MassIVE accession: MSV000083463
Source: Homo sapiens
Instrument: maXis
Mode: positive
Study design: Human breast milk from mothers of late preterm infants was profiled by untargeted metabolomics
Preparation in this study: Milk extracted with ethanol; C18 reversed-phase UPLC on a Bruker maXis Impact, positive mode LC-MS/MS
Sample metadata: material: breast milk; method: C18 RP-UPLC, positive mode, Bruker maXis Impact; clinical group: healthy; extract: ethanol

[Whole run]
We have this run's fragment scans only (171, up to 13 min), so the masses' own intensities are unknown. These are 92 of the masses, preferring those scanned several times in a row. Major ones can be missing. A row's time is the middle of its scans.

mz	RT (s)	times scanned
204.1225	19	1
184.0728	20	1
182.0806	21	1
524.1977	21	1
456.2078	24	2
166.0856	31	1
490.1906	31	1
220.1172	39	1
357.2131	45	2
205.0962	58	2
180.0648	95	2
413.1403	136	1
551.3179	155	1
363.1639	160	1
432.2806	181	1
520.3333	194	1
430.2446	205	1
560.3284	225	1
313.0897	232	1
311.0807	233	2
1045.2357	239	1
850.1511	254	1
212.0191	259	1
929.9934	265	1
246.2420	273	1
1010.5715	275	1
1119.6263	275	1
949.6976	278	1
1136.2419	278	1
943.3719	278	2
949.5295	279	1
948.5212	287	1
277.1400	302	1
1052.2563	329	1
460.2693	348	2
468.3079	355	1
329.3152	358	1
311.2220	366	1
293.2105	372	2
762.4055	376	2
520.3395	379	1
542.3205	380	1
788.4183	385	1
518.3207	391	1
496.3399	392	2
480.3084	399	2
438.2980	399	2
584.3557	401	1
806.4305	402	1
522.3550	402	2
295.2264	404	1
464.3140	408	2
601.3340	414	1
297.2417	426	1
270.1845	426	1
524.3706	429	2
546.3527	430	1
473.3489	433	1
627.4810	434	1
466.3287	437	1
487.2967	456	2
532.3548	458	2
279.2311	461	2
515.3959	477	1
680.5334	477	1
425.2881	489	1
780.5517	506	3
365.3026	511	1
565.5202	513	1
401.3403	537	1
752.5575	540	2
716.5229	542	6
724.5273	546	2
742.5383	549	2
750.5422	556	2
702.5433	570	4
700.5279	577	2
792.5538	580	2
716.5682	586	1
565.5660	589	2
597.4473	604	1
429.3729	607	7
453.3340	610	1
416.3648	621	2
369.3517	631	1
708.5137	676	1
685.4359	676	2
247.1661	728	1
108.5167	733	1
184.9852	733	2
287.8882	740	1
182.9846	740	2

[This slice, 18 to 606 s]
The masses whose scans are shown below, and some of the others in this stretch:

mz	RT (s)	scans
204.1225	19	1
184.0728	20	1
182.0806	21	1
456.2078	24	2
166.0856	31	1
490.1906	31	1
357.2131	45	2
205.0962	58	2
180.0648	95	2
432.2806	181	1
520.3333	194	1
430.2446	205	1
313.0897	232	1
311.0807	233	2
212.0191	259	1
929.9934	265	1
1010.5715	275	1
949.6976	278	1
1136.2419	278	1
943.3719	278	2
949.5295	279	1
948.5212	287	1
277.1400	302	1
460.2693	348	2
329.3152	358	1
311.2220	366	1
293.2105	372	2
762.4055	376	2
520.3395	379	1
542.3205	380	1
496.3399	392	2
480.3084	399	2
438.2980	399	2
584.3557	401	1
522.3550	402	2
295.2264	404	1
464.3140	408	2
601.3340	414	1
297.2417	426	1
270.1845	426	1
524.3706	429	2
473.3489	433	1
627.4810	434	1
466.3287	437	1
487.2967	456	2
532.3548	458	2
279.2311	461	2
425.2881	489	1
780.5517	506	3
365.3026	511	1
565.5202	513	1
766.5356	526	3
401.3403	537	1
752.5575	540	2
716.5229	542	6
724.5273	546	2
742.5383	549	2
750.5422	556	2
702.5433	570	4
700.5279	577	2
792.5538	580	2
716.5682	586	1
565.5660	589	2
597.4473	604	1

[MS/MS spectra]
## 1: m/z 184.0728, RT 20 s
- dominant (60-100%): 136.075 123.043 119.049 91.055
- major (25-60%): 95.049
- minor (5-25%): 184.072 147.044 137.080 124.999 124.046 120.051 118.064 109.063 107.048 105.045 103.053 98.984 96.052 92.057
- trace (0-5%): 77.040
Losses from the precursor: C3H9N to 124.999. The ion is C5H15NO4P+. This scan alone may not settle the call. Estimated probability 0.93.

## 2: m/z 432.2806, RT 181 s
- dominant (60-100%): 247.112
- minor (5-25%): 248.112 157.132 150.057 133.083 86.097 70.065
The ion is C18H42NO10+. This scan alone may not settle the call. Some main peaks are unassigned, so the spectrum may be mixed.

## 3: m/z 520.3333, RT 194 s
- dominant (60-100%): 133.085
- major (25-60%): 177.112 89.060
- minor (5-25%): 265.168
Peaks explained: 177.112 C8H17O4+, 133.085 C6H13O3+, 89.060 C4H9O2+. Likely undecaethylene glycol, OCCOCCOCCOCCOCCOCCOCCOCCOCCOCCOCCO (C22H46O12, [M+NH4]+). Estimated probability 0.76. Class: Organooxygen compounds.
Candidates for C22H46O12 [M+NH4]+, with the chance of each: undecaethylene glycol, OCCOCCOCCOCCOCCOCCOCCOCCOCCOCCOCCO: 0.76; none of these: 0.24

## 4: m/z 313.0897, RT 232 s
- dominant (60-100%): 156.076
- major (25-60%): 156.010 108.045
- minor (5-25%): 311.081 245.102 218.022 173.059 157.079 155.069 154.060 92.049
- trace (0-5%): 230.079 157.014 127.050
Small ions: 154.060 C6H8N3O2+, 108.045 C6H6NO+, 92.049 C6H6N+.

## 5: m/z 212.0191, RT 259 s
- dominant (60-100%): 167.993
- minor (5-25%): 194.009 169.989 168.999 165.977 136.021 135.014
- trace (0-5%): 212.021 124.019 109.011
Losses from the precursor: H2O to 194.009, C2H6O to 165.977. Assigned ions: 194.009 C9H8NS2+, 167.993 C7H6NS2+, 165.977 C7H4NS2+, 136.021 C7H6NS+. Likely 2-(1,3-benzothiazol-2-ylsulfanyl)ethanol, OCCSc1nc2ccccc2s1 (C9H9NOS2, [M+H]+). Estimated probability 0.73. Class: Benzothiazoles.
Candidates for C9H9NOS2 [M+H]+, with the chance of each: 2-(1,3-benzothiazol-2-ylsulfanyl)ethanol, OCCSc1nc2ccccc2s1: 0.73; 1-(1,3-benzothiazol-2-ylsulfanyl)ethanol, CC(O)Sc1nc2ccccc2s1: 0.03; 2-(2,1-benzothiazol-3-ylsulfanyl)ethanol, OCCSc1snc2ccccc12: 0.03; none of these: 0.21

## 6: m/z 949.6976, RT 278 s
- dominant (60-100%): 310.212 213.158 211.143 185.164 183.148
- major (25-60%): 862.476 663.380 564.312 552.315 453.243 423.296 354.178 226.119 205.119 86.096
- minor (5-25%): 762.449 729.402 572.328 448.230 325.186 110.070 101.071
Small ions: 86.096 C5H12N+. Commonly read as 86.096 (leucine or isoleucine immonium), though other structures fit.

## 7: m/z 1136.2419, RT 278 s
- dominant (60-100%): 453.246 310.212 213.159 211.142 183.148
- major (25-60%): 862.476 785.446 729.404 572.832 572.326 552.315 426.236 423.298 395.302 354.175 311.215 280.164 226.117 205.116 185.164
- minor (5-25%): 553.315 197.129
Unknown.

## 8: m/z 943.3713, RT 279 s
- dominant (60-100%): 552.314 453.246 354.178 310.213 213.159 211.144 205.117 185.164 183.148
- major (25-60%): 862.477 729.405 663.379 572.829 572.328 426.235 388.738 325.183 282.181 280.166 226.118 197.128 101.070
Small ions: 101.070 C4H9N2O+.

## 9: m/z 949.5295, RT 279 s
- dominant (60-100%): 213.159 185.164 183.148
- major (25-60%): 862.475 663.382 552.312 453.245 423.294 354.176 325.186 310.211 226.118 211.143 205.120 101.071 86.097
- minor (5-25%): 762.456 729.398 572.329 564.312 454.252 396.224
Small ions: 101.071 C4H9N2O+.

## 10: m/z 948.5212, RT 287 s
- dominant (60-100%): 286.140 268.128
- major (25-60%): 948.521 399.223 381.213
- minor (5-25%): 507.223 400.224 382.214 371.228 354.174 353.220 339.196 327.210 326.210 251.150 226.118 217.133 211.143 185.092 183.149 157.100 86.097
Small ions: 157.100 C12H13+, 86.097 C5H12N+. Commonly read as 86.097 (leucine or isoleucine immonium), though other structures fit.

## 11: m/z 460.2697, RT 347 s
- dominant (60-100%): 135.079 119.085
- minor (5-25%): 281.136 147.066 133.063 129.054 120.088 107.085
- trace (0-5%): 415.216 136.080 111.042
Small ions: 119.085 C9H11+, 107.085 C8H11+. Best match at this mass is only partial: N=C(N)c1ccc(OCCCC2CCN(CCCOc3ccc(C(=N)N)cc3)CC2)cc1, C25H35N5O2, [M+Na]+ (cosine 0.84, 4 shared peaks).

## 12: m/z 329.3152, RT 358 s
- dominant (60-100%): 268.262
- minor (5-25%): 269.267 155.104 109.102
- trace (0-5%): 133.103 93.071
Formula candidates: C19H41N2O2+, score 0.15.

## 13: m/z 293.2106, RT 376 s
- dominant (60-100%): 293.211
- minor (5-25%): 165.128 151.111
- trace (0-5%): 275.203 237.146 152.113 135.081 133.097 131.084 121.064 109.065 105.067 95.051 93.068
Losses from the precursor: C4H8 to 237.146. The ion is C18H29O3+. This scan alone may not settle the call. Estimated probability 0.98.

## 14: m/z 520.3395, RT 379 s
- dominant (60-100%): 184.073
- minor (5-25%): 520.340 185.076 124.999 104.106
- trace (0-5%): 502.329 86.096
Peaks explained: 184.073 C5H15NO4P+, 124.999 C2H6O4P+, 104.106 C5H14NO+. LPC 18:2, C26H50NO7P, [M+H]+; lysophosphatidylcholine by its class-specific fragments. The chain is known only by its carbons and double bonds.

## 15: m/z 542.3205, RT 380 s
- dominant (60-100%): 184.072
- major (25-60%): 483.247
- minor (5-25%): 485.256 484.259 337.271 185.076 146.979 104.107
Appears at about the same time as scan 14, and the two masses fit one molecule, C26H50NO7P, as [M+H]+ there and [M+Na]+ here. That would make the ion C26H50NNaO7P+.

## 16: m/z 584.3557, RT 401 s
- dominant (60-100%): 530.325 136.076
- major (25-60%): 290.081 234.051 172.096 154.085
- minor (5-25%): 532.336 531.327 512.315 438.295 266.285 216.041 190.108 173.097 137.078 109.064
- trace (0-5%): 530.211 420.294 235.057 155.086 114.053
Losses from the precursor: 3 H2O to 530.325. Small ions: 136.076 C8H10NO+, 109.064 C7H9O+. Commonly read as 136.076 (tyrosine immonium), though other structures fit.

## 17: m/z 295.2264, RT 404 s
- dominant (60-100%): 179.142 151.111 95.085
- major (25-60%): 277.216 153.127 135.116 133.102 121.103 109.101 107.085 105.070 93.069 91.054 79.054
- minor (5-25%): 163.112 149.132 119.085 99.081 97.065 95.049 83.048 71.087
Fragment formulas: 179.142 C12H19O+, 151.111 C10H15O+, 133.102 C10H13+, 107.085 C8H11+, 95.085 C7H11+, 93.069 C7H9+. Likely formula C18H30O3 ([M+H]+, ion C18H31O3+). Estimated probability 0.82.

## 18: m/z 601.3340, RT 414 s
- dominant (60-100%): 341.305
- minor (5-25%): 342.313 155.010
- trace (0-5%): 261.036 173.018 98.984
Probably LPI 18:0, C27H53O12P, as [M+H]+. Estimated probability 0.78.

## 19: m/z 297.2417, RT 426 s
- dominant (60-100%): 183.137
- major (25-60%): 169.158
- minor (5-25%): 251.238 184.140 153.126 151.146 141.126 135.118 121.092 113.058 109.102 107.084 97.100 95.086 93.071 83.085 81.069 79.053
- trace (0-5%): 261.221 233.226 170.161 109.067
Assigned product ions: 183.137 C11H19O2+, 169.158 C11H21O+, 153.126 C10H17O+, 95.086 C7H11+, 83.085 C6H11+, 81.069 C6H9+. Likely formula C18H32O3 ([M+H]+, ion C18H33O3+). Estimated probability 0.86.

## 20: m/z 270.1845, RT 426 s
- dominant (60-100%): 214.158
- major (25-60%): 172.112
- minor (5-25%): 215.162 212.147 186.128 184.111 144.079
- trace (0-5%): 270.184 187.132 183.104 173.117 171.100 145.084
Likely formula C18H23NO ([M+H]+, ion C18H24NO+). This scan alone may not settle the call. Estimated probability 0.90.

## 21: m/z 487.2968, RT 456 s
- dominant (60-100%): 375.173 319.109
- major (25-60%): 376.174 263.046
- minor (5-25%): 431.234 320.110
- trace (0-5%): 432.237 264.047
Losses from the precursor: C4H8 to 431.234. Peaks explained: 431.234 C25H36O4P+, 375.173 C21H28O4P+, 319.109 C17H20O4P+, 263.046 C13H12O4P+. [M+H]+ of C29H43O4P; best candidate, uncertain: CC(C)(C)c1cc2c(c(C(C)(C)C)c1)OP(=O)(O)Oc1c(cc(C(C)(C)C)cc1C(C)(C)C)C2. Estimated probability 0.53.
Candidates for C29H43O4P [M+H]+, with the chance of each: CC(C)(C)c1cc2c(c(C(C)(C)C)c1)OP(=O)(O)Oc1c(cc(C(C)(C)C)cc1C(C)(C)C)C2: 0.53; CC(C)(C)c1ccc2c(C(C)(C)C)c1Cc1c(C(C)(C)C)ccc(c1C(C)(C)C)OP(=O)(O)O2: 0.04; COP1(=O)Oc2c(cc(C(C)(C)C)cc2C(C)(C)C)-c2cc(C(C)(C)C)cc(C(C)(C)C)c2O1: 0.04; CC(C)(C)c1cc2c(c(C(C)(C)C)c1)Cc1c(cc(C(C)(C)C)cc1C(C)(C)C)OP(=O)(O)O2: 0.04; none of these: 0.35

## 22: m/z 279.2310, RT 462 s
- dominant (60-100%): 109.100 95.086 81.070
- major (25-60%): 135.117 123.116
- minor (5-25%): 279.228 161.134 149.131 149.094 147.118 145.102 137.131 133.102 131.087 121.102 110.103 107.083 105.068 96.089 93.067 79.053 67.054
Formula candidates: C18H31O2+, score 0.88. Under C18H31O2+: assigned product ions: 123.116 C9H15+, 109.100 C8H13+, 95.086 C7H11+, 81.070 C6H9+.

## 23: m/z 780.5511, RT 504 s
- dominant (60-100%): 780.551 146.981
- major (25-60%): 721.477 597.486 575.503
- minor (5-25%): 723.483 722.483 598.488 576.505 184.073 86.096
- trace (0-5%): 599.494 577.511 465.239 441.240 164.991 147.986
Losses from the precursor: C3H9N to 721.477. Fragment formulas: 721.477 C39H71NaO8P+, 146.981 C2H5NaO4P+. Tentatively the lipid PC 34:2 (C42H80NO8P, [M+Na]+). Estimated probability 0.61.

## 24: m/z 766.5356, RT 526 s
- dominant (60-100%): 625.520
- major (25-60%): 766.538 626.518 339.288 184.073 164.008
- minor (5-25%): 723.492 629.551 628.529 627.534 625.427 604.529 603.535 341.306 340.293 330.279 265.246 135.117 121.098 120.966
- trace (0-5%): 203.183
Fragment formulas: 723.492 C41H72O8P+, 629.551 C41H73O4+, 628.529 C40H70NO4+, 627.534 C41H71O4+, 339.288 C21H39O3+, 184.073 C5H15NO4P+. The ion is C43H77NO8P+. Estimated probability 0.96. Class: Glycerophospholipids.

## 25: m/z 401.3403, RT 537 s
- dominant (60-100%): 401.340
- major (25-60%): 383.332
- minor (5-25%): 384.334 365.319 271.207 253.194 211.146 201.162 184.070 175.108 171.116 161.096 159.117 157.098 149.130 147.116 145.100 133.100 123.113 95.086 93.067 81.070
Losses from the precursor: 2 H2O to 365.319. Assigned product ions: 365.319 C27H41+, 147.116 C11H15+, 145.100 C11H13+, 95.086 C7H11+. Likely formula C27H44O2 ([M+H]+, ion C27H45O2+). Estimated probability 0.81.
Candidates for C27H44O2 [M+H]+, with the chance of each: alfacalcidol, C=C1C(=CC=C2CCCC3(C)C2CCC3C(C)CCCC(C)C)CC(O)CC1O: 0.22; 7-Oxocholesterol, CC(C)CCCC(C)C1CCC2C3C(=O)C=C4CC(O)CCC4(C)C3CCC12C: 0.17; 7-Dehydrocholesterol 5,6-oxide, CC(C)CCCC(C)C1CCC2C3=CC4OC45CC(O)CCC5(C)C3CCC21C: 0.08; none of these: 0.53

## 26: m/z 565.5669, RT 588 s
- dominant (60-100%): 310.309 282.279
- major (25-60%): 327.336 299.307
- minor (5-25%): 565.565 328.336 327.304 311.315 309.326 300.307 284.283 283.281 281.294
Fragments: 327.336 C20H43N2O+, 310.309 C20H40NO+, 282.279 C18H36NO+, 281.294 C18H37N2+. Likely N-[2-(hexadecanoylamino)ethyl]octadecanamide, CCCCCCCCCCCCCCCCCC(=O)NCCNC(=O)CCCCCCCCCCCCCCC or a close isomer (C36H72N2O2, [M+H]+). Estimated probability 0.73. Class: Fatty Acyls.

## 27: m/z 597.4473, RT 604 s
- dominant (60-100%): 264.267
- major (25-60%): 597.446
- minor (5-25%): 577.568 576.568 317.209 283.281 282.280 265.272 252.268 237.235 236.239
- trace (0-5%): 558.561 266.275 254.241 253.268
Formula candidates: C33H61N2O7+, score 0.12.

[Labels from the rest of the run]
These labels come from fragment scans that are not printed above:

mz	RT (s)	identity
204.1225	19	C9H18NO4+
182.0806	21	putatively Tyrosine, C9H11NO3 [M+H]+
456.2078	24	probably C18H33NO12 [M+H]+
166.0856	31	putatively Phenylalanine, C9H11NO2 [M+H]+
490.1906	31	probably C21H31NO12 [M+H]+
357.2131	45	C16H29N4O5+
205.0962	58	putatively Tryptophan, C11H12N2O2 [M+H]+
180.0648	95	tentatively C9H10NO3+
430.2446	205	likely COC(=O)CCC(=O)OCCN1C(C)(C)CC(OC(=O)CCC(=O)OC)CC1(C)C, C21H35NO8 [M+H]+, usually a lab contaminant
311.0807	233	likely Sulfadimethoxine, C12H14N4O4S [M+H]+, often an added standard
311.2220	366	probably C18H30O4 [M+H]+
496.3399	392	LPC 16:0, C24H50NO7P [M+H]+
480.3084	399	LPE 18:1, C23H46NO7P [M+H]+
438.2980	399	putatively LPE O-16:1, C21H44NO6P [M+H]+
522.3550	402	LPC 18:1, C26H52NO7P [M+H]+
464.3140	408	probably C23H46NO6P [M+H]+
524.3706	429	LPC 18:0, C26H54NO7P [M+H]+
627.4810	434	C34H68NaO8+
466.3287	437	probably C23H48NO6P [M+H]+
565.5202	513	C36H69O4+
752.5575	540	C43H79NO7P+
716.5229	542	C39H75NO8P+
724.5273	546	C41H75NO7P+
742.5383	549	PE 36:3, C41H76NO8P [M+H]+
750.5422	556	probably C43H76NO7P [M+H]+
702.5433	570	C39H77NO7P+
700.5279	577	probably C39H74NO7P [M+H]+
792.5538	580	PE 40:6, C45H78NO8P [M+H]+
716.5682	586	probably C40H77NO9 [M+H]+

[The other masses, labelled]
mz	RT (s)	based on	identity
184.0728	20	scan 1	probably C5H15NO4P+
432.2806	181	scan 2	probably C18H42NO10+ (the spectrum may be mixed)
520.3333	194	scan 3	likely undecaethylene glycol, C22H46O12 [M+NH4]+, usually a lab contaminant
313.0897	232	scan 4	unknown
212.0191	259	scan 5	likely 2-(1,3-benzothiazol-2-ylsulfanyl)ethanol, C9H9NOS2 [M+H]+, usually a lab contaminant
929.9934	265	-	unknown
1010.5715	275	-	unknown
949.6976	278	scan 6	unknown
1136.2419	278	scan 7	unknown
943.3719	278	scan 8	unknown
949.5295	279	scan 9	unknown
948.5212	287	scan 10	unknown
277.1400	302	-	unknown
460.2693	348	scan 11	unknown
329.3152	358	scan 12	unknown
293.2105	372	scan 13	probably C18H29O3+
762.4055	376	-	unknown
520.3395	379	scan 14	LPC 18:2, C26H50NO7P [M+H]+
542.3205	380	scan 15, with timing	probably [M+Na]+ of the molecule that gives 520.3395 (LPC 18:2)
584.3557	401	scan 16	unknown
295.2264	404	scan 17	probably C18H30O3 [M+H]+
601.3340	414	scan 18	likely LPI 18:0, C27H53O12P [M+H]+
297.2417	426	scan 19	probably C18H32O3 [M+H]+
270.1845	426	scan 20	probably C18H23NO [M+H]+
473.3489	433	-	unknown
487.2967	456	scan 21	tentatively CC(C)(C)c1cc2c(c(C(C)(C)C)c1)OP(=O)(O)Oc1c(cc(C(C)(C)C)cc1C(C)(C)C)C2, C29H43O4P [M+H]+, usually a lab contaminant
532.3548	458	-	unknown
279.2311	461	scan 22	unknown
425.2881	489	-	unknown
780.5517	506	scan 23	tentatively PC 34:2, C42H80NO8P [M+Na]+
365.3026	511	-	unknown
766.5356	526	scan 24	C43H77NO8P+
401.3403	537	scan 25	probably C27H44O2 [M+H]+
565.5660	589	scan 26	likely N-[2-(hexadecanoylamino)ethyl]octadecanamide or an isomer, C36H72N2O2 [M+H]+, usually a lab contaminant
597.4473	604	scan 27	unknown

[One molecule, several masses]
- At 379 s, 2 masses probably come from one molecule, LPC 18:2 (C26H50NO7P): 520.3395 [M+H]+ and 542.3205 [M+Na]+.